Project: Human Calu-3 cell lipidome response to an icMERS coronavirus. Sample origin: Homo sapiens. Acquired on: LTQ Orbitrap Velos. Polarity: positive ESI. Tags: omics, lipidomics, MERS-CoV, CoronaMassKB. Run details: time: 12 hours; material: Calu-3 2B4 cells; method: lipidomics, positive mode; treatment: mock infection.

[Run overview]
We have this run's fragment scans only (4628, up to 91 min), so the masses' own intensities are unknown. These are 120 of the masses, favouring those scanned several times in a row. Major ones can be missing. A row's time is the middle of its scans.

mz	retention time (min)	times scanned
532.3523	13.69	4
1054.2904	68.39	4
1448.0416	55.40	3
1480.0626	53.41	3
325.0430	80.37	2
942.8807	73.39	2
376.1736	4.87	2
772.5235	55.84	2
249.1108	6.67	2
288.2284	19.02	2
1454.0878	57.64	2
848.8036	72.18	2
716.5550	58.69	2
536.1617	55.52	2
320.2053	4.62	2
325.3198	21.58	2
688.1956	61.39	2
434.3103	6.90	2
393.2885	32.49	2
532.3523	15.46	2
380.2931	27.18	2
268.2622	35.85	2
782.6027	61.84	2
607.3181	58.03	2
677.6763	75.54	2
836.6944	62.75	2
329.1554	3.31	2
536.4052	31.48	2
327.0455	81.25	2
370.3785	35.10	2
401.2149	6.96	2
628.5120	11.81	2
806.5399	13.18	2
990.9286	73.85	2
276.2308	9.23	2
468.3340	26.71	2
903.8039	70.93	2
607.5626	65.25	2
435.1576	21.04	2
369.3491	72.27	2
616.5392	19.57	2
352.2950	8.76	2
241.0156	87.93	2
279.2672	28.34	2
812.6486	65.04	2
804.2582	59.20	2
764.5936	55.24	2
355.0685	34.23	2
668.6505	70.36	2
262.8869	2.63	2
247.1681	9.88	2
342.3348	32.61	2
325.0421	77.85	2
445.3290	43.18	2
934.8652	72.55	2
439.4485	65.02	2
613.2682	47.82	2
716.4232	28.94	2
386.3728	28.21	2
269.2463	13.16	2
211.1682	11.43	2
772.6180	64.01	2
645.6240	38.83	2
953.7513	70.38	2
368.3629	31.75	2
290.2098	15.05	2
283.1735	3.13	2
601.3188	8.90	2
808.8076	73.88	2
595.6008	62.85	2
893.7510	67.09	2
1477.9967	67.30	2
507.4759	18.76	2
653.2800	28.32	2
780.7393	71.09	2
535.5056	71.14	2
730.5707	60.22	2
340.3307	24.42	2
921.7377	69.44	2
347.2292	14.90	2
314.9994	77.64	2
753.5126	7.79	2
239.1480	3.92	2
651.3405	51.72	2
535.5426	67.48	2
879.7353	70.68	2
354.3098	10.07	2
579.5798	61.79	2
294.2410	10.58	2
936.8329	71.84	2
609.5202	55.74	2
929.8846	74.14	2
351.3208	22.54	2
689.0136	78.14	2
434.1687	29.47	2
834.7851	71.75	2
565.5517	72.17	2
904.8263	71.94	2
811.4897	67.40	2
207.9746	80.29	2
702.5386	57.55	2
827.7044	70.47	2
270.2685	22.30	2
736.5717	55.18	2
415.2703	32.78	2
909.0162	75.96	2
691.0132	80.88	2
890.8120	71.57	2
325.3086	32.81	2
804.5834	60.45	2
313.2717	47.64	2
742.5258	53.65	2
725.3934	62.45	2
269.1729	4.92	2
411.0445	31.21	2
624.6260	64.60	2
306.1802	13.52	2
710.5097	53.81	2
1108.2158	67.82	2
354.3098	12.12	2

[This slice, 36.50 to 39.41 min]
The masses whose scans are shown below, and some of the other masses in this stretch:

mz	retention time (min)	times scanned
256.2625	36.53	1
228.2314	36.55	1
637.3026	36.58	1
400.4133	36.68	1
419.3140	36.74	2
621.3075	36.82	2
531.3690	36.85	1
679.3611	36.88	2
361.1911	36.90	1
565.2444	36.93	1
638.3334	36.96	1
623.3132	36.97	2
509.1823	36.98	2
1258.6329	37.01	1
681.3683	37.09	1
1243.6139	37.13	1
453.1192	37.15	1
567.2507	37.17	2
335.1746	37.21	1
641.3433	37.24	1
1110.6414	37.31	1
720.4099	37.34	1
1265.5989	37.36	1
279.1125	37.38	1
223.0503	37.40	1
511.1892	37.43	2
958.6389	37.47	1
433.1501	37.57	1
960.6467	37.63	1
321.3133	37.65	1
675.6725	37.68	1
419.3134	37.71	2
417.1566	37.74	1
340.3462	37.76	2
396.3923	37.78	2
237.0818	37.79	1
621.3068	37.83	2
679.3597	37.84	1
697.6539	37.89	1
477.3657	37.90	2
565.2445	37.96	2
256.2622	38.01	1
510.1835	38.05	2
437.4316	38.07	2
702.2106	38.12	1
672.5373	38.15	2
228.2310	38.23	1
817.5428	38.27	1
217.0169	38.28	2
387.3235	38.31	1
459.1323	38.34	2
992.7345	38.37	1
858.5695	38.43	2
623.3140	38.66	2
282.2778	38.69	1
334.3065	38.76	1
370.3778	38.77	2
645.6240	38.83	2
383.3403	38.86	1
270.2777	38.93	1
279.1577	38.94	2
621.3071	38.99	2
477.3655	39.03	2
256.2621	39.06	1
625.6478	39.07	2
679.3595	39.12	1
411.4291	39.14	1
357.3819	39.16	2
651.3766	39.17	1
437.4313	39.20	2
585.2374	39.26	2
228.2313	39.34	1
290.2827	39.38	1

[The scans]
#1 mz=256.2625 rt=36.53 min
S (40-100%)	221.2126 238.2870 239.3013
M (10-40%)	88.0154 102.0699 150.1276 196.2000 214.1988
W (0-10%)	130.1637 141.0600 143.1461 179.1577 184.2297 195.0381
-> Tentative composition C16H34NO+. Much of the strong signal is not assigned to this ion.

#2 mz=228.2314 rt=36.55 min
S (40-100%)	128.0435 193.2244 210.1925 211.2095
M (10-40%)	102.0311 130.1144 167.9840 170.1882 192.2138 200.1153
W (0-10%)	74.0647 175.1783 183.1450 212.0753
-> Tentative composition C14H30NO+. This scan alone may not settle the call. Much of the strong signal is not assigned to this ion.

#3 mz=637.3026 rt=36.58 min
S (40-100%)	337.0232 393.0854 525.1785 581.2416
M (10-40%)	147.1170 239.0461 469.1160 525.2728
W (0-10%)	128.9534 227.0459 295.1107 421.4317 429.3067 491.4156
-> Likely formula C33H50O8P2 ([M+H]+, ion C33H51O8P2+). Likely class: Organic phosphoric acids and derivatives.
Peak assignments:
- 147.1170: C11H15+
- 239.0461: C11H12O4P+
- 295.1107: C22H15O+
- 337.0232: C11H15O8P2+
- 393.0854: C15H23O8P2+
- 469.1160: C21H27O8P2+
- 525.1785: C25H35O8P2+
- 581.2416: C29H43O8P2+
Chance of each structure for C33H50O8P2 [M+H]+:
- 38% CC(C)(C)c1ccc(OP2(=O)OCC3(CO2)COP(=O)(Oc2ccc(C(C)(C)C)cc2C(C)(C)C)OC3)c(C(C)(C)C)c1
- 62% something else

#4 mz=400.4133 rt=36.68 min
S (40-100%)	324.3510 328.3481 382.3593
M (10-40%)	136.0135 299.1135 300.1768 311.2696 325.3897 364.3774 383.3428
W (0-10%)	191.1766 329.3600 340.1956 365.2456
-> Tentative composition C25H54NO2+. This scan alone may not settle the call.

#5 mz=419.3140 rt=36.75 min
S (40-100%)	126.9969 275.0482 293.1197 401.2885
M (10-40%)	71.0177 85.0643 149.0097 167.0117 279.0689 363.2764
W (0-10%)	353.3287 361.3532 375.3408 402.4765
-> Composition C26H43O4+; not identified further. This scan alone may not settle the call. Much of the strong signal is not assigned to this ion.

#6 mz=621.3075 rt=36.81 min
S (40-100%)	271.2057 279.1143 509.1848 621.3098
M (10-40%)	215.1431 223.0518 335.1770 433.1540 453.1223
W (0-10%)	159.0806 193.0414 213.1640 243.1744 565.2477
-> Likely formula C33H50O7P2 ([M+H]+, ion C33H51O7P2+). Likely class: Benzene and substituted derivatives.
Peak assignments:
- 159.0806: C11H11O+
- 213.1640: C16H21+
- 215.1431: C15H19O+
- 223.0518: C11H12O3P+
- 243.1744: C17H23O+
- 271.2057: C19H27O+
- 279.1143: C15H20O3P+
- 335.1770: C19H28O3P+
- 433.1540: C19H31O7P2+
- 453.1223: C21H27O7P2+
- 509.1848: C25H35O7P2+
- 565.2477: C29H43O7P2+
- 621.3098: C33H51O7P2+ precursor

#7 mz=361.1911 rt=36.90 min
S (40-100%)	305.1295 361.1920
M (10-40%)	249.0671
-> Tentative composition C21H30O3P+. Likely class: Benzene and substituted derivatives.
Peak assignments:
- 249.0671: C13H14O3P+
- 305.1295: C17H22O3P+
- 361.1920: C21H30O3P+ precursor
Chance of each structure for C21H29O3P [M+H]+:
- 19% CC(C)(C)c1ccc(OP(C)(=O)Oc2ccc(C(C)(C)C)cc2)cc1
- 3% CC(C)(C)c1ccccc1OP(C)(=O)Oc1ccccc1C(C)(C)C (in silico)
- 78% something else

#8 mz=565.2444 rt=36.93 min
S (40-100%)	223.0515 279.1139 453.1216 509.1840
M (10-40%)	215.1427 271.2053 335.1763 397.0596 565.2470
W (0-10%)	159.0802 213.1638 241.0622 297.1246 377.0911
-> Tentative composition C29H43O7P2+.
Peak assignments:
- 159.0802: C11H11O+
- 213.1638: C16H21+
- 215.1427: C15H19O+
- 223.0515: C11H12O3P+
- 241.0622: C11H14O4P+
- 271.2053: C19H27O+
- 279.1139: C15H20O3P+
- 297.1246: C15H22O4P+
- 335.1763: C19H28O3P+
- 377.0911: C15H23O7P2+
- 397.0596: C17H19O7P2+
- 453.1216: C21H27O7P2+
- 509.1840: C25H35O7P2+
- 565.2470: C29H43O7P2+ precursor

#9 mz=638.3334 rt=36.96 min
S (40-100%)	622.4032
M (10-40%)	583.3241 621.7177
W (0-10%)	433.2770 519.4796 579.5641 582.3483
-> Tentative composition C33H54NO7P2+. Another ion of the same compound would help confirm this. Much of the strong signal is not assigned to this ion.

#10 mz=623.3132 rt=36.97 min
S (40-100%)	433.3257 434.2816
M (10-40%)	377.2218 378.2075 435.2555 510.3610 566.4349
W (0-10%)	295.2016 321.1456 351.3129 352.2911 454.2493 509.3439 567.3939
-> Tentative composition C33H51O7P2+. What was isolated is the M+2 isotope of that ion.

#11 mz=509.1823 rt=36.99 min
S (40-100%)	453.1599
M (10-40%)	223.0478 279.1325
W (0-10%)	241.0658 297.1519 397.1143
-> Candidate ion formulas, none certain: C26H29N4O5S+, score 0.09. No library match.

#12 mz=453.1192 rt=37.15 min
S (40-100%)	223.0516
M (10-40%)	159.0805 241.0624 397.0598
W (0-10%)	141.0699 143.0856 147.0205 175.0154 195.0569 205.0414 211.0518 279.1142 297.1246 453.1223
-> Neutral losses: C4H8 to 397.0598. Fragments with one fitting formula: 143.0856 C11H11+, 141.0699 C11H9+. Candidate ion formulas, none certain: C21H27O7P2+, score 0.08. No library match.

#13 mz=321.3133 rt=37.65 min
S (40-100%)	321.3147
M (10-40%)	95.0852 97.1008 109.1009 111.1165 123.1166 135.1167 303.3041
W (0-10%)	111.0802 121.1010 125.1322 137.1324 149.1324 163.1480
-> Level 3: related to the [M+H-H2O]+ ion of Lactobacillic acid, CCCCCCC1CC1CCCCCCCCCC(=O)O, with +C3H6 (+42.0470 Da). 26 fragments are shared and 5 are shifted. That gives C22H41O+.
Peak assignments:
- 95.0852: C7H11+
- 97.1008: C7H13+
- 109.1009: C8H13+
- 111.0802: C7H11O+
- 111.1165: C8H15+
- 121.1010: C9H13+
- 123.1166: C9H15+
- 125.1322: C9H17+
- 135.1167: C10H15+
- 137.1324: C10H17+
- 149.1324: C11H17+
- 163.1480: C12H19+
- 303.3041: C22H39+
- 321.3147: C22H41O+ precursor

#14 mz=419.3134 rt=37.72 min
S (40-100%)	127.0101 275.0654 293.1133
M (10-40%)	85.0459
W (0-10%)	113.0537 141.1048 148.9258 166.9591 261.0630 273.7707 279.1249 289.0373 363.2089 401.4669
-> Composition C26H43O4+; not identified further. This scan alone may not settle the call. Much of the strong signal is not assigned to this ion.

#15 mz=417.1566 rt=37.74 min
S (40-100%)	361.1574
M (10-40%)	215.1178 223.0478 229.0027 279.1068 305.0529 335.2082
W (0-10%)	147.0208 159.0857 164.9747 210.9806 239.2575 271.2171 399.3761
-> Tentative composition C19H31O6P2+. This scan alone may not settle the call. Much of the strong signal is not assigned to this ion.

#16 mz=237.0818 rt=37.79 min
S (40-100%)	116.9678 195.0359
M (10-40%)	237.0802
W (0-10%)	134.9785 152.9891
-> Likely inorganic or metal-containing ion.

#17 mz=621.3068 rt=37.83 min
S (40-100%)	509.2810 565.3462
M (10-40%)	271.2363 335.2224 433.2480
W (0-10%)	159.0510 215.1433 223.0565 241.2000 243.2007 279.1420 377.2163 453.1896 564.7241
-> Composition C33H51O7P2+; not identified further. This scan alone may not settle the call. Much of the strong signal is not assigned to this ion.

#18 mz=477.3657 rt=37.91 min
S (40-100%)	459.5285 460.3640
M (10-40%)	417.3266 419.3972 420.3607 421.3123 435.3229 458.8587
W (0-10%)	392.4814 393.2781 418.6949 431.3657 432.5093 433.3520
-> Tentative composition C28H49N2O4+.

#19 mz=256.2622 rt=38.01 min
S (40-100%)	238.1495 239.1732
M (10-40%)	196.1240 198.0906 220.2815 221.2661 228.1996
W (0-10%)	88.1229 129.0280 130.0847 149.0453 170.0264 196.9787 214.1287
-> Tentative composition C16H34NO+. Much of the strong signal is not assigned to this ion.

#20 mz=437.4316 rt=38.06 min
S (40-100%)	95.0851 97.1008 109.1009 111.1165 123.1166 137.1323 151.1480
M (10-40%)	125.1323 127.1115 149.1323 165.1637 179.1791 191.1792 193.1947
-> Likely formula C29H56O2 ([M+H]+, ion C29H57O2+).
Peak assignments:
- 95.0851: C7H11+
- 97.1008: C7H13+
- 109.1009: C8H13+
- 111.1165: C8H15+
- 123.1166: C9H15+
- 125.1323: C9H17+
- 127.1115: C8H15O+
- 137.1323: C10H17+
- 149.1323: C11H17+
- 151.1480: C11H19+
- 165.1637: C12H21+
- 179.1791: C13H23+
- 191.1792: C14H23+
- 193.1947: C14H25+

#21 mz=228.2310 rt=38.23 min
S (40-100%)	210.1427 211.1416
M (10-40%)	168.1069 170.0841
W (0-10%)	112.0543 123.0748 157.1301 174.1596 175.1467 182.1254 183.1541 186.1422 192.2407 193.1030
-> Tentative composition C14H30NO+. Much of the strong signal is not assigned to this ion.

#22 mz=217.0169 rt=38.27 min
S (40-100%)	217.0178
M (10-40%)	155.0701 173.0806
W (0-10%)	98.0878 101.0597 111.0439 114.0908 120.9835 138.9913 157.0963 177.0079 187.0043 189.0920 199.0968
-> Fragments with one fitting formula: 111.0439 C6H7O2+. No formula scored well. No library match.

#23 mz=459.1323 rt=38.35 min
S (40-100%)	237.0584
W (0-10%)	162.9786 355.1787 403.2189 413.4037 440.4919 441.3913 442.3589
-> Candidate ion formulas, none certain: C24H24N2NaO4S+, score 0.14. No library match.

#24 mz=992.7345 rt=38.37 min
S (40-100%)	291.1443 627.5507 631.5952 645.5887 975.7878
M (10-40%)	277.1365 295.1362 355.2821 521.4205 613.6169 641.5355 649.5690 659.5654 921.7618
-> Tentative composition C57H102NO12+. This scan alone may not settle the call.

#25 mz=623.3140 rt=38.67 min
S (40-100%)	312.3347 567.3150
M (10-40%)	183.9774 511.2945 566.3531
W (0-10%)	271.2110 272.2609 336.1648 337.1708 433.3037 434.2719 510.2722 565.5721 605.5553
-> Tentative composition C33H51O7P2+. What was isolated is the M+2 isotope of that ion.

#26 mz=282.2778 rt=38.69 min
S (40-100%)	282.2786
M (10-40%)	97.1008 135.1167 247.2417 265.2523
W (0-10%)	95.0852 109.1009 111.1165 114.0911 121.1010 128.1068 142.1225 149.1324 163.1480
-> A weak lead: FA 18:1 amide, C18H35NO, [M+H]+.
Peak assignments:
- 95.0852: C7H11+
- 97.1008: C7H13+
- 109.1009: C8H13+
- 111.1165: C8H15+
- 114.0911: C6H12NO+
- 121.1010: C9H13+
- 128.1068: C7H14NO+
- 135.1167: C10H15+
- 142.1225: C8H16NO+
- 149.1324: C11H17+
- 247.2417: C18H31+
- 265.2523: C18H33O+
- 282.2786: C18H36NO+ precursor

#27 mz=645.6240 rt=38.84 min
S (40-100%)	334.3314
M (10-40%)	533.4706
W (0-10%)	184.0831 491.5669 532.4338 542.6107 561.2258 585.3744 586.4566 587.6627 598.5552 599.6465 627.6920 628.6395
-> Tentative composition C40H82N2NaO2+. Another ion of the same compound would help confirm this.

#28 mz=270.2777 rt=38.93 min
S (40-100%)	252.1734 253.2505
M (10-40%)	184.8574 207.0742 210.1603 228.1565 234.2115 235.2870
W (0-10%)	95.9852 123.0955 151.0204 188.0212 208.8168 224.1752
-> Tentative composition C17H36NO+. Much of the strong signal is not assigned to this ion.

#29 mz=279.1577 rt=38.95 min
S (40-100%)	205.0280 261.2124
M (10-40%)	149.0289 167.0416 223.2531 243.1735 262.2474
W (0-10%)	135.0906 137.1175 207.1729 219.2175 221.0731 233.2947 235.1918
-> Composition C16H23O4+; not identified further. This scan alone may not settle the call. Much of the strong signal is not assigned to this ion.

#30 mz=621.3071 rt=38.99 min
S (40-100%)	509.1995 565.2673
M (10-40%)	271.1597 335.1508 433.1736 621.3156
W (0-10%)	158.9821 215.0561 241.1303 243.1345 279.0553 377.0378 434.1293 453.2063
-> Composition C33H51O7P2+; not identified further. This scan alone may not settle the call.

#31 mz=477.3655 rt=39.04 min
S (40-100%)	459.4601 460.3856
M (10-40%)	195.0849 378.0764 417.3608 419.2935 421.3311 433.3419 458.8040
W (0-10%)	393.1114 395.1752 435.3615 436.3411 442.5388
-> Tentative composition C28H49N2O4+. This scan alone may not settle the call.

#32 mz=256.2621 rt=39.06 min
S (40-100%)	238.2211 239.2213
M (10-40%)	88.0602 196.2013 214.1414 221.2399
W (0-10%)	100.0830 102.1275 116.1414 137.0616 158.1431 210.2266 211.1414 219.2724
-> Tentative composition C16H34NO+. Much of the strong signal is not assigned to this ion.

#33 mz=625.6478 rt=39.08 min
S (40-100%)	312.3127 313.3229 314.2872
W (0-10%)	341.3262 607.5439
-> Tentative composition C40H83N2O2+. What was isolated is the M+2 isotope of that ion.

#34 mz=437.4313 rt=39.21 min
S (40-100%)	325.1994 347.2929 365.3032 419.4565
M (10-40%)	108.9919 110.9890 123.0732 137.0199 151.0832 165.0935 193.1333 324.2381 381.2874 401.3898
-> Tentative composition C29H57O2+. This scan alone may not settle the call. Much of the strong signal is not assigned to this ion.

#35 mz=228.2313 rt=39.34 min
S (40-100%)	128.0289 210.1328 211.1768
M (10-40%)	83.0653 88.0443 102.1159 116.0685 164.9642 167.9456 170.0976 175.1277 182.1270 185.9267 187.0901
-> Tentative composition C14H30NO+. This scan alone may not settle the call. Much of the strong signal is not assigned to this ion.

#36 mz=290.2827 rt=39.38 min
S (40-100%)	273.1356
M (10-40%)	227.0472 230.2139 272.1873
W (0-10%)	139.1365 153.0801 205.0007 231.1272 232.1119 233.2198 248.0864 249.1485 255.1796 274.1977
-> Tentative composition C20H36N+. Much of the strong signal is not assigned to this ion.

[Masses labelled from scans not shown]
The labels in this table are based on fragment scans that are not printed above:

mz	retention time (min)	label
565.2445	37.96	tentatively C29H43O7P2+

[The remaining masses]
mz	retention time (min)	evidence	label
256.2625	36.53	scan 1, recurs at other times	tentatively C16H34NO+ (the spectrum may be mixed) (perhaps background, or a peak's tail)
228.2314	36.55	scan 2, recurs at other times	tentatively C14H30NO+ (the spectrum may be mixed) (perhaps background, or a peak's tail)
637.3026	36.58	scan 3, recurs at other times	probably C33H50O8P2 [M+H]+ (perhaps background, or a peak's tail)
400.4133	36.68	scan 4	tentatively C25H54NO2+
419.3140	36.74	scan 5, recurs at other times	probably C26H43O4+ (the spectrum may be mixed) (perhaps background, or a peak's tail)
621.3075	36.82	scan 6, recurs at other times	probably C33H50O7P2 [M+H]+ (perhaps background, or a peak's tail)
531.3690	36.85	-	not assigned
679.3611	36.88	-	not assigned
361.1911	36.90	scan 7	tentatively C21H30O3P+
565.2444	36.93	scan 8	tentatively C29H43O7P2+
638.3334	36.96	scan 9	tentatively C33H54NO7P2+ (the spectrum may be mixed)
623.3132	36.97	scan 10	perhaps an isotope peak of C33H51O7P2+
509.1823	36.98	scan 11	not assigned
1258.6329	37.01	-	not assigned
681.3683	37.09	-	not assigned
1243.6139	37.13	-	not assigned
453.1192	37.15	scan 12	not assigned
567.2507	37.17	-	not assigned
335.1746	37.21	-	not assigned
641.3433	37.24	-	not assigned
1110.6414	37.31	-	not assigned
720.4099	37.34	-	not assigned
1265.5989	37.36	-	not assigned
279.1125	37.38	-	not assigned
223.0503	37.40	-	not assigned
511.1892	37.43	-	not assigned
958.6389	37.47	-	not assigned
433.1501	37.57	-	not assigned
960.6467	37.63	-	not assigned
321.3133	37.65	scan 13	C22H41O+
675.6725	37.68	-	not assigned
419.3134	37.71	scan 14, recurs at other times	probably C26H43O4+ (the spectrum may be mixed) (perhaps background, or a peak's tail)
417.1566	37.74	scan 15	tentatively C19H31O6P2+ (the spectrum may be mixed)
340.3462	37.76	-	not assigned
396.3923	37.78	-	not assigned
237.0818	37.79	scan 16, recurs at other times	probably an inorganic or metal-containing ion (perhaps background, or a peak's tail)
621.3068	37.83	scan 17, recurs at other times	probably C33H51O7P2+ (the spectrum may be mixed) (perhaps background, or a peak's tail)
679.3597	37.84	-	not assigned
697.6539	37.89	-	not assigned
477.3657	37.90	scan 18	tentatively C28H49N2O4+
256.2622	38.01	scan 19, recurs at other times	tentatively C16H34NO+ (the spectrum may be mixed) (perhaps background, or a peak's tail)
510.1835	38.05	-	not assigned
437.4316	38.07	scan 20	probably C29H56O2 [M+H]+
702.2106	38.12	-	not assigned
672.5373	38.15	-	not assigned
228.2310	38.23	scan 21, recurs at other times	tentatively C14H30NO+ (the spectrum may be mixed) (perhaps background, or a peak's tail)
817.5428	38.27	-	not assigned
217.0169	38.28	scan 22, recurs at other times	not assigned (perhaps background, or a peak's tail)
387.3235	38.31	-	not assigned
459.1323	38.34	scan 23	not assigned
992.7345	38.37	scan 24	tentatively C57H102NO12+
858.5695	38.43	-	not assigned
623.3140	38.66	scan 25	perhaps an isotope peak of C33H51O7P2+
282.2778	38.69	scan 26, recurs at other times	tentatively FA 18:1 amide, C18H35NO [M+H]+, usually a lab contaminant (perhaps background, or a peak's tail)
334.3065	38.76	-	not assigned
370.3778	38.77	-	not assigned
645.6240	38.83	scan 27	tentatively C40H82N2NaO2+
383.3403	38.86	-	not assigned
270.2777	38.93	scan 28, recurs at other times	tentatively C17H36NO+ (the spectrum may be mixed) (perhaps background, or a peak's tail)
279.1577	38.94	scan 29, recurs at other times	probably C16H23O4+ (the spectrum may be mixed) (perhaps background, or a peak's tail)
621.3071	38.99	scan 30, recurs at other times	probably C33H51O7P2+ (perhaps background, or a peak's tail)
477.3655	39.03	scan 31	tentatively C28H49N2O4+
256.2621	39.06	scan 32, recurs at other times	tentatively C16H34NO+ (the spectrum may be mixed) (perhaps background, or a peak's tail)
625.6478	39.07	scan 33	perhaps an isotope peak of C40H83N2O2+
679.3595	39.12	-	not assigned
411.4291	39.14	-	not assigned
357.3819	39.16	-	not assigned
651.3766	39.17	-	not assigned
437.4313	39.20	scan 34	tentatively C29H57O2+ (the spectrum may be mixed)
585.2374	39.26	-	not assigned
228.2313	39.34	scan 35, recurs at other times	tentatively C14H30NO+ (the spectrum may be mixed) (perhaps background, or a peak's tail)
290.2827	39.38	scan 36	tentatively C20H36N+ (the spectrum may be mixed)